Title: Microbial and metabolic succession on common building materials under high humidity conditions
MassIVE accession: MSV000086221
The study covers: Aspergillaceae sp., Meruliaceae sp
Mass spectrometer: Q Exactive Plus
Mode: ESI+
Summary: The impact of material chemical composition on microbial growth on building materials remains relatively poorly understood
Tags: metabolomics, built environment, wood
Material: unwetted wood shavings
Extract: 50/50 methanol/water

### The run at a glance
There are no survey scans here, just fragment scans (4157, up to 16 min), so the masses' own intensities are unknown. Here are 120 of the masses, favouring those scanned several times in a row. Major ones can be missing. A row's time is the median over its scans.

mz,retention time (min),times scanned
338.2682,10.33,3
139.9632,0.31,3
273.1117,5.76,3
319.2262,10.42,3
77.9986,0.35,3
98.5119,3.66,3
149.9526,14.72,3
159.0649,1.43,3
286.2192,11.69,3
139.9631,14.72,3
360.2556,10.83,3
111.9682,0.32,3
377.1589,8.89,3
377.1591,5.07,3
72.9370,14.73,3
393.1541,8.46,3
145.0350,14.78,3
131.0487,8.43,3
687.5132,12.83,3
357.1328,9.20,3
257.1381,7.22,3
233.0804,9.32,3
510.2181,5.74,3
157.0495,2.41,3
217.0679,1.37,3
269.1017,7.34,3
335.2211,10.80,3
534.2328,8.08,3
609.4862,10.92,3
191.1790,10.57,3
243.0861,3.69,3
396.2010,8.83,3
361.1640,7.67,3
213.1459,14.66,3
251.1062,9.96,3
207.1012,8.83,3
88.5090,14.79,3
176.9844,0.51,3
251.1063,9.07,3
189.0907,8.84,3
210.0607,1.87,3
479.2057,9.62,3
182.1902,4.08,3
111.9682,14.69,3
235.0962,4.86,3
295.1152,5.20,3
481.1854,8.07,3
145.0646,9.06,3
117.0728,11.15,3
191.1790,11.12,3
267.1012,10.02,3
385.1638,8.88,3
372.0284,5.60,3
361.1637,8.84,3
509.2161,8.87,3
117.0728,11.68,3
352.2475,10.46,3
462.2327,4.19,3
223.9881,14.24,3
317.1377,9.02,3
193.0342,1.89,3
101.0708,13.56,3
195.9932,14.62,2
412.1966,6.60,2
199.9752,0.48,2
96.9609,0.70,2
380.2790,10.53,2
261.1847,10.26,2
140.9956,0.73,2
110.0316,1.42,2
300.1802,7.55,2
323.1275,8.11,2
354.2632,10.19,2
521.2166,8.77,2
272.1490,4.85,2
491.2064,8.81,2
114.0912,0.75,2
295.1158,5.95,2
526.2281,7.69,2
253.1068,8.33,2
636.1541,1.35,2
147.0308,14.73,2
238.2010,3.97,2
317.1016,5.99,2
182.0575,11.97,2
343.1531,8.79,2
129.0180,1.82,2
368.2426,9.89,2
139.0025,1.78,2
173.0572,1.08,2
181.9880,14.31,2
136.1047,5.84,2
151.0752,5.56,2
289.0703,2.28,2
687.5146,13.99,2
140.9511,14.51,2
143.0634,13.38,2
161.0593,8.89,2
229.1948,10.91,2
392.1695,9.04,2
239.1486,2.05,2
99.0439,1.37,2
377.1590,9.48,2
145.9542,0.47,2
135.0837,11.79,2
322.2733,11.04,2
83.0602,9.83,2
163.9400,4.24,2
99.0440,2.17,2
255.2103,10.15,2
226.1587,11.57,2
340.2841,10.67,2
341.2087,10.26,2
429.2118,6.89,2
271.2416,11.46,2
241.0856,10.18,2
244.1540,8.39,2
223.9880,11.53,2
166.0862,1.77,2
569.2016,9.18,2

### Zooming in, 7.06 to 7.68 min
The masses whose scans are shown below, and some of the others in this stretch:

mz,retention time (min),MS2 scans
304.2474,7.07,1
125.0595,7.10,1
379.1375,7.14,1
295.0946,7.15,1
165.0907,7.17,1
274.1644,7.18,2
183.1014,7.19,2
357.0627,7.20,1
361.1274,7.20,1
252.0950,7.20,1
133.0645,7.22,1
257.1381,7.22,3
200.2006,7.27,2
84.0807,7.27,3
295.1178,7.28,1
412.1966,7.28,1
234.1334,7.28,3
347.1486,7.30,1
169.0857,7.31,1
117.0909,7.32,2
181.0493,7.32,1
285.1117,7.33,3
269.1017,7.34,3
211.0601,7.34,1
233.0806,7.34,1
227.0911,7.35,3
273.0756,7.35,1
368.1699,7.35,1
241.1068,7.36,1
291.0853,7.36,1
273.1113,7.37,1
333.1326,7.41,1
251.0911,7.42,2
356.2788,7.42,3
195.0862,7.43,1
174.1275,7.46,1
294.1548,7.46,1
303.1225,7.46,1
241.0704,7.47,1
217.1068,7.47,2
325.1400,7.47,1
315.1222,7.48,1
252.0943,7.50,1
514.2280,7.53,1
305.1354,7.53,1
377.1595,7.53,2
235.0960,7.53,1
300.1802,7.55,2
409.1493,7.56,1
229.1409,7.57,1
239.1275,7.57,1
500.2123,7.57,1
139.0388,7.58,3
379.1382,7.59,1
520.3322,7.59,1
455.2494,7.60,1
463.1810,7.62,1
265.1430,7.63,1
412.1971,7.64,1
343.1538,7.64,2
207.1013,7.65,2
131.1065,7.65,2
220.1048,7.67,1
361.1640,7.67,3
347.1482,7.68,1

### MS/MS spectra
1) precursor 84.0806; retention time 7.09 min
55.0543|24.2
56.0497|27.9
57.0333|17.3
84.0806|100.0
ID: Composition C5H10N+; not identified further.
Fragment ions: m/z 55.0543 C4H7+ loss of CH3N; m/z 56.0497 C3H6N+ loss of C2H4; m/z 84.0806 C5H10N+ precursor
Candidates for C5H11NO [M+H-H2O]+, with the chance of each: Pentanamide, CCCCC(N)=O 13%; 5-Aminopentanal, NCCCCC=O 3%; none of these 84%

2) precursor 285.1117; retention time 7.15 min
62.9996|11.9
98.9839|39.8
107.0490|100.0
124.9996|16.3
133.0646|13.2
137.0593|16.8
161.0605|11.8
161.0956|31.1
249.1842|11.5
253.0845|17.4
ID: Composition C17H17O4+; not identified further.
Fragment ions: m/z 107.0490 C7H7O+; m/z 133.0646 C9H9O+; m/z 137.0593 C8H9O2+; m/z 161.0605 C10H9O2+; m/z 161.0956 C11H13O+
Candidates for C17H18O5 [M+H-H2O]+, with the chance of each: 3'-Deoxy-4-O-methylepisappanol, COC1c2ccc(O)cc2OCC1(O)Cc1ccc(O)cc1 26%; none of these 74%

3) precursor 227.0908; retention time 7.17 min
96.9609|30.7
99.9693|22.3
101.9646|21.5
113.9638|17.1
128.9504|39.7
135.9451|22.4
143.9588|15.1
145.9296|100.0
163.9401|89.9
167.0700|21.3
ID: C11H15O5+; most likely C11H14O5 as [M+H]+. No structure assigned. Much of the strong signal is not assigned to this ion.

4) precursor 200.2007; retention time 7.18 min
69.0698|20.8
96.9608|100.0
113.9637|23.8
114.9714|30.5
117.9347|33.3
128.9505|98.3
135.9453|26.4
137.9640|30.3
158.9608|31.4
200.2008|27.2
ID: Best ion formula, uncertain: C12H26NO+. This spectrum alone may not be enough to confirm it. Much of the strong signal is not assigned to this ion.

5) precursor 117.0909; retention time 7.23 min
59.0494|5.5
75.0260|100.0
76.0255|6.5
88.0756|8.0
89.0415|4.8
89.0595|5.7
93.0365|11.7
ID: Composition C6H13O2+; not identified further. A better scan would help confirm this. Much of the strong signal is not assigned to this ion.

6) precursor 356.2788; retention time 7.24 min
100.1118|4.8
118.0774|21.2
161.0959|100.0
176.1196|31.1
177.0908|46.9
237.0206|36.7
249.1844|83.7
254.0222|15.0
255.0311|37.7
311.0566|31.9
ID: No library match. Ranked ion formulas (unconfirmed): C20H38NO4+, score 0.31.

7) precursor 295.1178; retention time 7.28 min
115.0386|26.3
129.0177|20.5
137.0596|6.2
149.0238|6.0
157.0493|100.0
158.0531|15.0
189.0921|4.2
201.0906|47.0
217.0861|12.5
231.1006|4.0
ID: C15H19O6+; most likely C15H18O6 as [M+H]+. No structure assigned.
Fragment ions: m/z 115.0386 C5H7O3+; m/z 129.0177 C5H5O4+; m/z 137.0596 C8H9O2+; m/z 149.0238 C8H5O3+; m/z 157.0493 C7H9O4+; m/z 201.0906 C13H13O2+ loss of C2H6O4; m/z 217.0861 C13H13O3+ loss of C2H6O3; m/z 231.1006 C14H15O3+ loss of CH2O2 + H2O

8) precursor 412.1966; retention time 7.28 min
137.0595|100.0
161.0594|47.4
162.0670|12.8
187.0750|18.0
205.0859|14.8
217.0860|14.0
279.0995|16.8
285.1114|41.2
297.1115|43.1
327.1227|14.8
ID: Best ion formula, uncertain: C20H30NO8+. This ion alone may not settle the call.
Fragment ions: m/z 137.0595 C8H9O2+; m/z 161.0594 C10H9O2+; m/z 162.0670 C10H10O2+•; m/z 187.0750 C12H11O2+; m/z 205.0859 C12H13O3+; m/z 217.0860 C13H13O3+; m/z 285.1114 C17H17O4+; m/z 297.1115 C18H17O4+; m/z 327.1227 C19H19O5+

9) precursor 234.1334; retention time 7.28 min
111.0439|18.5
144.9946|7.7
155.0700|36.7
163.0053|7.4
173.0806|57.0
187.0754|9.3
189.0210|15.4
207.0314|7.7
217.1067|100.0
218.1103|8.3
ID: Composition C10H20NO5+; not identified further.
Fragment ions: m/z 111.0439 C6H7O2+; m/z 155.0700 C8H11O3+; m/z 173.0806 C8H13O4+ loss of C2H7NO; m/z 217.1067 C10H17O5+ loss of NH3

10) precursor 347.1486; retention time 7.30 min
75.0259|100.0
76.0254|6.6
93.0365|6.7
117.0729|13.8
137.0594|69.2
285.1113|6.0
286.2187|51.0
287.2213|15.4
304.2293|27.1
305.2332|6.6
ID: Best ion formula, uncertain: C19H23O6+. Much of the strong signal is not assigned to this ion.

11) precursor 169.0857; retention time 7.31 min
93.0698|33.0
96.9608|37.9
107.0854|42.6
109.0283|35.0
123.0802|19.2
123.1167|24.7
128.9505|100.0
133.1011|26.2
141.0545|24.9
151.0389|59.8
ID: C9H13O3+; most likely C9H12O3 as [M+H]+. No structure assigned. Much of the strong signal is not assigned to this ion.

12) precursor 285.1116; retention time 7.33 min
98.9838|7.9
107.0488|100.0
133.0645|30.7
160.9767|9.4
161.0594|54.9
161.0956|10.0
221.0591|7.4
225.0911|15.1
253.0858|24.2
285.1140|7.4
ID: Composition C17H17O4+; not identified further.
Fragment ions: m/z 107.0488 C7H7O+; m/z 133.0645 C9H9O+; m/z 161.0594 C10H9O2+; m/z 161.0956 C11H13O+; m/z 221.0591 C15H9O2+; m/z 225.0911 C15H13O2+ loss of C2H4O2; m/z 253.0858 C16H13O3+ loss of CH4O; m/z 285.1140 C17H17O4+ precursor

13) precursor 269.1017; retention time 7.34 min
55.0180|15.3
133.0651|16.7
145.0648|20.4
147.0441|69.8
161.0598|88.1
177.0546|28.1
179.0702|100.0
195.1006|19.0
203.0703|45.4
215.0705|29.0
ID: C13H17O6+; most likely C13H16O6 as [M+H]+. No structure assigned.
Fragment ions: m/z 55.0180 C3H3O+; m/z 133.0651 C9H9O+; m/z 145.0648 C10H9O+; m/z 147.0441 C9H7O2+; m/z 161.0598 C10H9O2+; m/z 177.0546 C10H9O3+ loss of C3H8O3; m/z 179.0702 C10H11O3+ loss of C3H6O3; m/z 195.1006 C11H15O3+ loss of C2H2O3; m/z 203.0703 C12H11O3+; m/z 215.0705 C13H11O3+ loss of 3 H2O

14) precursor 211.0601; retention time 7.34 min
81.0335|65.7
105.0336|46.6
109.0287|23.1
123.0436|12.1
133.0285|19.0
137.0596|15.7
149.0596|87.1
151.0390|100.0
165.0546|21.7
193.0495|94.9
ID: C10H11O5+; most likely C10H10O5 as [M+H]+. No structure assigned.
Fragment ions: m/z 81.0335 C5H5O+; m/z 105.0336 C7H5O+; m/z 109.0287 C6H5O2+; m/z 123.0436 C7H7O2+ loss of C3H4O3; m/z 133.0285 C8H5O2+ loss of C2H6O3; m/z 137.0596 C8H9O2+ loss of C2H2O3; m/z 149.0596 C9H9O2+ loss of CH2O3; m/z 151.0390 C8H7O3+ loss of C2H4O2; m/z 165.0546 C9H9O3+ loss of CH2O2; m/z 193.0495 C10H9O4+ loss of H2O

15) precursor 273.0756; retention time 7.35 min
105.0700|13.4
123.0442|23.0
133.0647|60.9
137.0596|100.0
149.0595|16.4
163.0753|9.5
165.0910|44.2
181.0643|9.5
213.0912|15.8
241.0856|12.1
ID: Best ion formula, uncertain: C15H13O5+.
Fragment ions: m/z 105.0700 C8H9+; m/z 123.0442 C7H7O2+; m/z 133.0647 C9H9O+; m/z 137.0596 C8H9O2+; m/z 149.0595 C9H9O2+; m/z 181.0643 C13H9O+ loss of C2H4O4

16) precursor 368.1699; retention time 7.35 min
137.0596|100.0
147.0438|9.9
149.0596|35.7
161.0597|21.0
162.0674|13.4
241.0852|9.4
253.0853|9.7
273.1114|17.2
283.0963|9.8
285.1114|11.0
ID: C18H26NO7+; most likely C18H22O7 as [M+NH4]+. No structure assigned.
Fragment ions: m/z 137.0596 C8H9O2+; m/z 147.0438 C9H7O2+; m/z 149.0596 C9H9O2+; m/z 161.0597 C10H9O2+; m/z 162.0674 C10H10O2+•; m/z 241.0852 C15H13O3+; m/z 253.0853 C16H13O3+; m/z 273.1114 C16H17O4+; m/z 283.0963 C17H15O4+; m/z 285.1114 C17H17O4+

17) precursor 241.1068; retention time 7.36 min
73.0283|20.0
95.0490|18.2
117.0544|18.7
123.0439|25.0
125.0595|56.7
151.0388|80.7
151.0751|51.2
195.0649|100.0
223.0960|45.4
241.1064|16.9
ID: C12H17O5+; most likely C12H16O5 as [M+H]+. No structure assigned.
Fragment ions: m/z 73.0283 C3H5O2+; m/z 95.0490 C6H7O+; m/z 117.0544 C5H9O3+; m/z 123.0439 C7H7O2+; m/z 125.0595 C7H9O2+; m/z 151.0388 C8H7O3+ loss of C4H10O2; m/z 151.0751 C9H11O2+ loss of C3H6O3; m/z 195.0649 C10H11O4+ loss of C2H6O; m/z 223.0960 C12H15O4+ loss of H2O; m/z 241.1064 C12H17O5+ precursor

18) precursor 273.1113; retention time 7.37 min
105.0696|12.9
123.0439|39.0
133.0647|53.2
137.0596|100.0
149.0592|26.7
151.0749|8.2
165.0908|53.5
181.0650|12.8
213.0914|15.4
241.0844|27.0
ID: Best ion formula, uncertain: C16H17O4+.
Fragment ions: m/z 105.0696 C8H9+; m/z 123.0439 C7H7O2+; m/z 133.0647 C9H9O+; m/z 137.0596 C8H9O2+; m/z 149.0592 C9H9O2+; m/z 151.0749 C9H11O2+; m/z 165.0908 C10H13O2+; m/z 181.0650 C13H9O+ loss of C3H8O3; m/z 213.0914 C14H13O2+ loss of C2H4O2

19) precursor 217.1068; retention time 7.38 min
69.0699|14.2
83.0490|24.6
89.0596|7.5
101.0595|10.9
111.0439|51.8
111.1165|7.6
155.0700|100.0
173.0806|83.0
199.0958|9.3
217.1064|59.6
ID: Composition C10H17O5+; not identified further.
Fragment ions: m/z 69.0699 C5H9+; m/z 83.0490 C5H7O+; m/z 89.0596 C4H9O2+; m/z 101.0595 C5H9O2+; m/z 111.0439 C6H7O2+; m/z 111.1165 C8H15+; m/z 155.0700 C8H11O3+ loss of C2H6O2; m/z 173.0806 C8H13O4+ loss of C2H4O; m/z 199.0958 C10H15O4+ loss of H2O; m/z 217.1064 C10H17O5+ precursor

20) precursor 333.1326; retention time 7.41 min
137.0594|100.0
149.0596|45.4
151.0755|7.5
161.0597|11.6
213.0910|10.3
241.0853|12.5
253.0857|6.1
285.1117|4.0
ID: Composition C18H21O6+; not identified further.
Fragment ions: m/z 137.0594 C8H9O2+; m/z 149.0596 C9H9O2+; m/z 151.0755 C9H11O2+; m/z 161.0597 C10H9O2+; m/z 213.0910 C14H13O2+; m/z 241.0853 C15H13O3+ loss of C3H8O3; m/z 253.0857 C16H13O3+; m/z 285.1117 C17H17O4+ loss of CH4O2

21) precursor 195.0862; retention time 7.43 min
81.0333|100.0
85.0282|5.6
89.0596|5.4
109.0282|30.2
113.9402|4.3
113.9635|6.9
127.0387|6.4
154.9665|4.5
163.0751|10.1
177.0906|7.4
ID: C7H14O6, [M+H]+: Quebrachitol or an isomer (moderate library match). OC1C(O)C(O)C(OC)C(O)C1O.
Fragment ions: m/z 81.0333 C5H5O+; m/z 85.0282 C4H5O2+; m/z 109.0282 C6H5O2+; m/z 127.0387 C6H7O3+

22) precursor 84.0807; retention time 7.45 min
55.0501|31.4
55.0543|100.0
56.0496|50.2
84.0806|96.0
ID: Composition C5H10N+; not identified further. May be an in-source fragment.
Fragment ions: m/z 55.0543 C4H7+ loss of CH3N; m/z 56.0496 C3H6N+ loss of C2H4; m/z 84.0806 C5H10N+ precursor

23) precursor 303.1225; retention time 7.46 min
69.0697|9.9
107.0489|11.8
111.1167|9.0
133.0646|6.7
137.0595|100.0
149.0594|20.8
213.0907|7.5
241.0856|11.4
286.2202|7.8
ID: Composition C17H19O5+; not identified further.
Fragment ions: m/z 69.0697 C5H9+; m/z 107.0489 C7H7O+; m/z 133.0646 C9H9O+; m/z 137.0595 C8H9O2+; m/z 149.0594 C9H9O2+; m/z 213.0907 C14H13O2+ loss of C3H6O3; m/z 241.0856 C15H13O3+ loss of C2H6O2

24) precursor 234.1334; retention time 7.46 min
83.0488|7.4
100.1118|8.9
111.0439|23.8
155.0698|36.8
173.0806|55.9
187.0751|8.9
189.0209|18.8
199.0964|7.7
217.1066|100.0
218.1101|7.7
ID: Composition C10H20NO5+; not identified further.
Fragment ions: m/z 83.0488 C5H7O+; m/z 111.0439 C6H7O2+; m/z 155.0698 C8H11O3+; m/z 173.0806 C8H13O4+ loss of C2H7NO; m/z 199.0964 C10H15O4+ loss of H2O + NH3; m/z 217.1066 C10H17O5+ loss of NH3

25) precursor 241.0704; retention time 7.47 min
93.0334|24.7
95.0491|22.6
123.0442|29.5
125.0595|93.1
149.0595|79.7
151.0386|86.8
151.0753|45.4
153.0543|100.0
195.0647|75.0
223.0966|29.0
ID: C11H13O6+; most likely C11H12O6 as [M+H]+. No structure assigned.
Fragment ions: m/z 93.0334 C6H5O+; m/z 95.0491 C6H7O+; m/z 123.0442 C7H7O2+; m/z 125.0595 C7H9O2+; m/z 149.0595 C9H9O2+ loss of C2H4O4; m/z 151.0386 C8H7O3+ loss of C3H6O3; m/z 151.0753 C9H11O2+ loss of C2H2O4; m/z 153.0543 C8H9O3+ loss of C3H4O3; m/z 195.0647 C10H11O4+ loss of CH2O2

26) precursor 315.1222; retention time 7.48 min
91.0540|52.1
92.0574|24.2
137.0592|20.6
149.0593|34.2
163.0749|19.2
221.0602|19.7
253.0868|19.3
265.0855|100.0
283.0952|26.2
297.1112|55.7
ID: Composition C18H19O5+; not identified further.
Fragment ions: m/z 91.0540 C7H7+; m/z 137.0592 C8H9O2+; m/z 149.0593 C9H9O2+; m/z 163.0749 C10H11O2+; m/z 221.0602 C15H9O2+; m/z 265.0855 C17H13O3+; m/z 283.0952 C17H15O4+ loss of CH4O; m/z 297.1112 C18H17O4+ loss of H2O

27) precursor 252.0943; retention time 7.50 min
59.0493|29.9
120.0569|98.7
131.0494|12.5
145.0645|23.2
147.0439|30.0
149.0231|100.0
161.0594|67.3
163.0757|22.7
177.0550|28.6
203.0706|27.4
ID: C13H15O5+; most likely C13H14O5 as [M+H]+. No structure assigned. The selected precursor is its M+1 isotope peak.

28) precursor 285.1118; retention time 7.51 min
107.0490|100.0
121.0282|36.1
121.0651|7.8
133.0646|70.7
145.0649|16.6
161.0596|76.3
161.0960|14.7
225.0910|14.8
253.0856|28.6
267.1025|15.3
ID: Composition C17H17O4+; not identified further.
Fragment ions: m/z 107.0490 C7H7O+; m/z 121.0282 C7H5O2+; m/z 121.0651 C8H9O+; m/z 133.0646 C9H9O+; m/z 145.0649 C10H9O+; m/z 161.0596 C10H9O2+; m/z 161.0960 C11H13O+; m/z 225.0910 C15H13O2+ loss of C2H4O2; m/z 253.0856 C16H13O3+ loss of CH4O

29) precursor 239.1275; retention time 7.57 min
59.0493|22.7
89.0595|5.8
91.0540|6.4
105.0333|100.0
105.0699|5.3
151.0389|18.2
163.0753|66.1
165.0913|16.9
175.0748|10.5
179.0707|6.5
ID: C13H19O4+; most likely C13H18O4 as [M+H]+. No structure assigned.
Fragment ions: m/z 59.0493 C3H7O+; m/z 89.0595 C4H9O2+; m/z 91.0540 C7H7+; m/z 105.0333 C7H5O+; m/z 105.0699 C8H9+; m/z 151.0389 C8H7O3+ loss of C5H12O; m/z 163.0753 C10H11O2+ loss of C3H8O2; m/z 165.0913 C10H13O2+ loss of C3H6O2; m/z 175.0748 C11H11O2+; m/z 179.0707 C10H11O3+ loss of C3H8O
Candidates for C13H18O4 [M+H]+, with the chance of each: 2-[2-(2-methoxyethoxy)ethoxy]-1-phenylethanone, COCCOCCOCC(=O)c1ccccc1 14%; 1-(2-hydroxypropoxy)propan-2-yl benzoate, CC(O)COCC(C)OC(=O)c1ccccc1 9%; none of these 77%

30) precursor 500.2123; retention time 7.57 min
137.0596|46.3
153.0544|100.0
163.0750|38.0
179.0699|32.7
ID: Best ion formula, uncertain: C23H34NO11+.
Fragment ions: m/z 137.0596 C8H9O2+; m/z 153.0544 C8H9O3+; m/z 163.0750 C10H11O2+; m/z 179.0699 C10H11O3+

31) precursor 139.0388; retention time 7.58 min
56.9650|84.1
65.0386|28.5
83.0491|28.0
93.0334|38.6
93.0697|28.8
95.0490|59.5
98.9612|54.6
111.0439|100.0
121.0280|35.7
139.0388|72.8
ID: Composition C7H7O3+; not identified further.
Fragment ions: m/z 65.0386 C5H5+ loss of C2H2O3; m/z 83.0491 C5H7O+ loss of C2O2; m/z 93.0334 C6H5O+ loss of CH2O2; m/z 95.0490 C6H7O+ loss of CO2; m/z 111.0439 C6H7O2+ loss of CO; m/z 121.0280 C7H5O2+ loss of H2O; m/z 139.0388 C7H7O3+ precursor

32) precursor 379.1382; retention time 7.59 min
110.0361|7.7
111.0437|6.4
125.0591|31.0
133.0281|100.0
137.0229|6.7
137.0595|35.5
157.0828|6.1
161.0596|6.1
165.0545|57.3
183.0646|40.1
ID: Level 4: C19H22O8 | [M+H]+.
Fragment ions: m/z 111.0437 C6H7O2+; m/z 125.0591 C7H9O2+; m/z 133.0281 C8H5O2+; m/z 137.0229 C7H5O3+; m/z 137.0595 C8H9O2+; m/z 161.0596 C10H9O2+; m/z 165.0545 C9H9O3+; m/z 183.0646 C9H11O4+

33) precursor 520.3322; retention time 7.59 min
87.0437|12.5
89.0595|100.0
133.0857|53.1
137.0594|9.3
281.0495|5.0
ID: undecaethylene glycol, OCCOCCOCCOCCOCCOCCOCCOCCOCCOCCOCCO; C22H46O12, [M+NH4]+. No standard was run. Class: Organooxygen compounds.
Fragment ions: m/z 87.0437 C4H7O2+; m/z 89.0595 C4H9O2+; m/z 133.0857 C6H13O3+; m/z 137.0594 C8H9O2+
Candidates for C22H46O12 [M+NH4]+, with the chance of each: undecaethylene glycol, OCCOCCOCCOCCOCCOCCOCCOCCOCCOCCOCCO 93%; none of these 7%

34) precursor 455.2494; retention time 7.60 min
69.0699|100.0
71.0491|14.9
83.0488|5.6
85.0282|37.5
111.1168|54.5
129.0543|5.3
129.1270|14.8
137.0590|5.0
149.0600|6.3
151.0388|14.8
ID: C20H39O11+; most likely C20H38O11 as [M+H]+. No structure assigned. Class: Fatty Acyls.
Fragment ions: m/z 69.0699 C5H9+; m/z 71.0491 C4H7O+; m/z 83.0488 C5H7O+; m/z 85.0282 C4H5O2+; m/z 111.1168 C8H15+; m/z 129.0543 C6H9O3+; m/z 129.1270 C8H17O+; m/z 137.0590 C8H9O2+; m/z 149.0600 C9H9O2+; m/z 151.0388 C8H7O3+

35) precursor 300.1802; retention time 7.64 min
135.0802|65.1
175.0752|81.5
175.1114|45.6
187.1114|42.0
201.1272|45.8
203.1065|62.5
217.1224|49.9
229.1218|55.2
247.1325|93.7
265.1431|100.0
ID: C15H26NO5+; most likely C15H22O5 as [M+NH4]+. No structure assigned.
Fragment ions: m/z 135.0802 C9H11O+; m/z 175.1114 C12H15O+; m/z 187.1114 C13H15O+; m/z 201.1272 C14H17O+; m/z 203.1065 C13H15O2+; m/z 217.1224 C14H17O2+; m/z 229.1218 C15H17O2+; m/z 247.1325 C15H19O3+ loss of 2 H2O + NH3; m/z 265.1431 C15H21O4+ loss of H2O + NH3

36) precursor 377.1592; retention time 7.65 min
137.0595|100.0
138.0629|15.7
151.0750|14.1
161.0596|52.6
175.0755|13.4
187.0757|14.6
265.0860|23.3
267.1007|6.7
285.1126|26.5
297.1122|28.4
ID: C20H25O7+; most likely C20H24O7 as [M+H]+. No structure assigned.
Fragment ions: m/z 137.0595 C8H9O2+; m/z 151.0750 C9H11O2+; m/z 161.0596 C10H9O2+; m/z 175.0755 C11H11O2+; m/z 187.0757 C12H11O2+; m/z 265.0860 C17H13O3+; m/z 267.1007 C17H15O3+; m/z 285.1126 C17H17O4+ loss of C3H8O3; m/z 297.1122 C18H17O4+

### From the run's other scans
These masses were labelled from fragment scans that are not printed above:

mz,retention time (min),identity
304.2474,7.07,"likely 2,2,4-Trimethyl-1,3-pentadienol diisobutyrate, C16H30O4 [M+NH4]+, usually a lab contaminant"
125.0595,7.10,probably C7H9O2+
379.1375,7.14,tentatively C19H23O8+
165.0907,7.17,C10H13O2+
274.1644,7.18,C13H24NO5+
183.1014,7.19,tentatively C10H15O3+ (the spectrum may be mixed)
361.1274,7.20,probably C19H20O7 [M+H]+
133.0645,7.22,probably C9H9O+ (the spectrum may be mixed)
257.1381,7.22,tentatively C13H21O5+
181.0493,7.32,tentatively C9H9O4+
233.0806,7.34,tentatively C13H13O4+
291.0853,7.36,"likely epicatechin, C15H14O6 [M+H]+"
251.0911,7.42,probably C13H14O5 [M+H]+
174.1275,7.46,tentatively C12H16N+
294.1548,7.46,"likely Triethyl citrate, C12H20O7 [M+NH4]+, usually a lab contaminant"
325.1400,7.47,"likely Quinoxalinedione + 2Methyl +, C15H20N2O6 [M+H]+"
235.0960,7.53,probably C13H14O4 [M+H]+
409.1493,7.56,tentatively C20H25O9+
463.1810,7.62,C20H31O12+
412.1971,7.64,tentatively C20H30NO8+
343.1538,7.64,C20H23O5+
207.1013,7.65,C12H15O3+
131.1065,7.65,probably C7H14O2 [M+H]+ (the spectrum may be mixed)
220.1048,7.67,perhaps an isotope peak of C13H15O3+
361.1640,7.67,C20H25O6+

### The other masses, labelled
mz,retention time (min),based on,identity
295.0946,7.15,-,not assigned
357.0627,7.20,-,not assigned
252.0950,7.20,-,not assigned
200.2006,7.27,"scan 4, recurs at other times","tentatively C12H26NO+ (the spectrum may be mixed) (perhaps background, or a peak's tail)"
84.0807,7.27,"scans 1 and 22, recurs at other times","C5H10N+ (perhaps background, or a peak's tail)"
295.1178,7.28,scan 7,probably C15H18O6 [M+H]+
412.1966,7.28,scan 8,tentatively C20H30NO8+
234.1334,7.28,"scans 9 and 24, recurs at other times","C10H20NO5+ (perhaps background, or a peak's tail)"
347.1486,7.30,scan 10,tentatively C19H23O6+ (the spectrum may be mixed)
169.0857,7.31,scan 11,probably C9H12O3 [M+H]+ (the spectrum may be mixed)
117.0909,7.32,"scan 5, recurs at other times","probably C6H13O2+ (the spectrum may be mixed) (perhaps background, or a peak's tail)"
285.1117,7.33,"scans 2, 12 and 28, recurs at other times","C17H17O4+ (perhaps background, or a peak's tail)"
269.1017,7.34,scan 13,probably C13H16O6 [M+H]+
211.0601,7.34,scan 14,probably C10H10O5 [M+H]+
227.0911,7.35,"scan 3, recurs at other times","probably C11H14O5 [M+H]+ (the spectrum may be mixed) (perhaps background, or a peak's tail)"
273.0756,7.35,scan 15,tentatively C15H13O5+
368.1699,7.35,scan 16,probably C18H22O7 [M+NH4]+
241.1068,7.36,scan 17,probably C12H16O5 [M+H]+
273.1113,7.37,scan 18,tentatively C16H17O4+
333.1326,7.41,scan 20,C18H21O6+
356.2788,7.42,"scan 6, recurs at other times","not assigned (perhaps background, or a peak's tail)"
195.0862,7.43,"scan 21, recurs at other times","tentatively Quebrachitol or an isomer, C7H14O6 [M+H]+ (perhaps background, or a peak's tail)"
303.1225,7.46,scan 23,C17H19O5+
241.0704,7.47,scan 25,probably C11H12O6 [M+H]+
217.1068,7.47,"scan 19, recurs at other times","C10H17O5+ (perhaps background, or a peak's tail)"
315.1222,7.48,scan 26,C18H19O5+
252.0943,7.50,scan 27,perhaps an isotope peak of C13H15O5+
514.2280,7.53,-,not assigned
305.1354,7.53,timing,probably [M+Na]+ of the molecule that gives 300.1802 (C15H22O5)
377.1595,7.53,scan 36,probably C20H24O7 [M+H]+
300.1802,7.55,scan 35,probably C15H22O5 [M+NH4]+
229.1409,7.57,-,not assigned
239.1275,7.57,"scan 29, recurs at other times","probably C13H18O4 [M+H]+ (perhaps background, or a peak's tail)"
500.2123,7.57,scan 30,tentatively C23H34NO11+
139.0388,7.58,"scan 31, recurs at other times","C7H7O3+ (perhaps background, or a peak's tail)"
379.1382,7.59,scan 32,probably C19H22O8 [M+H]+
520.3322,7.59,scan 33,"undecaethylene glycol, C22H46O12 [M+NH4]+, usually a lab contaminant"
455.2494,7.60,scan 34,probably C20H38O11 [M+H]+
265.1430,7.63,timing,probably [M+H-H2O]+ of the molecule that gives 300.1802 (C15H22O5)
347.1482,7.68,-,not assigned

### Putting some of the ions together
- At 7.55 min, 3 masses probably come from one molecule, C15H22O5: 300.1802 [M+NH4]+, 305.1354 [M+Na]+ and 265.1430 [M+H-H2O]+.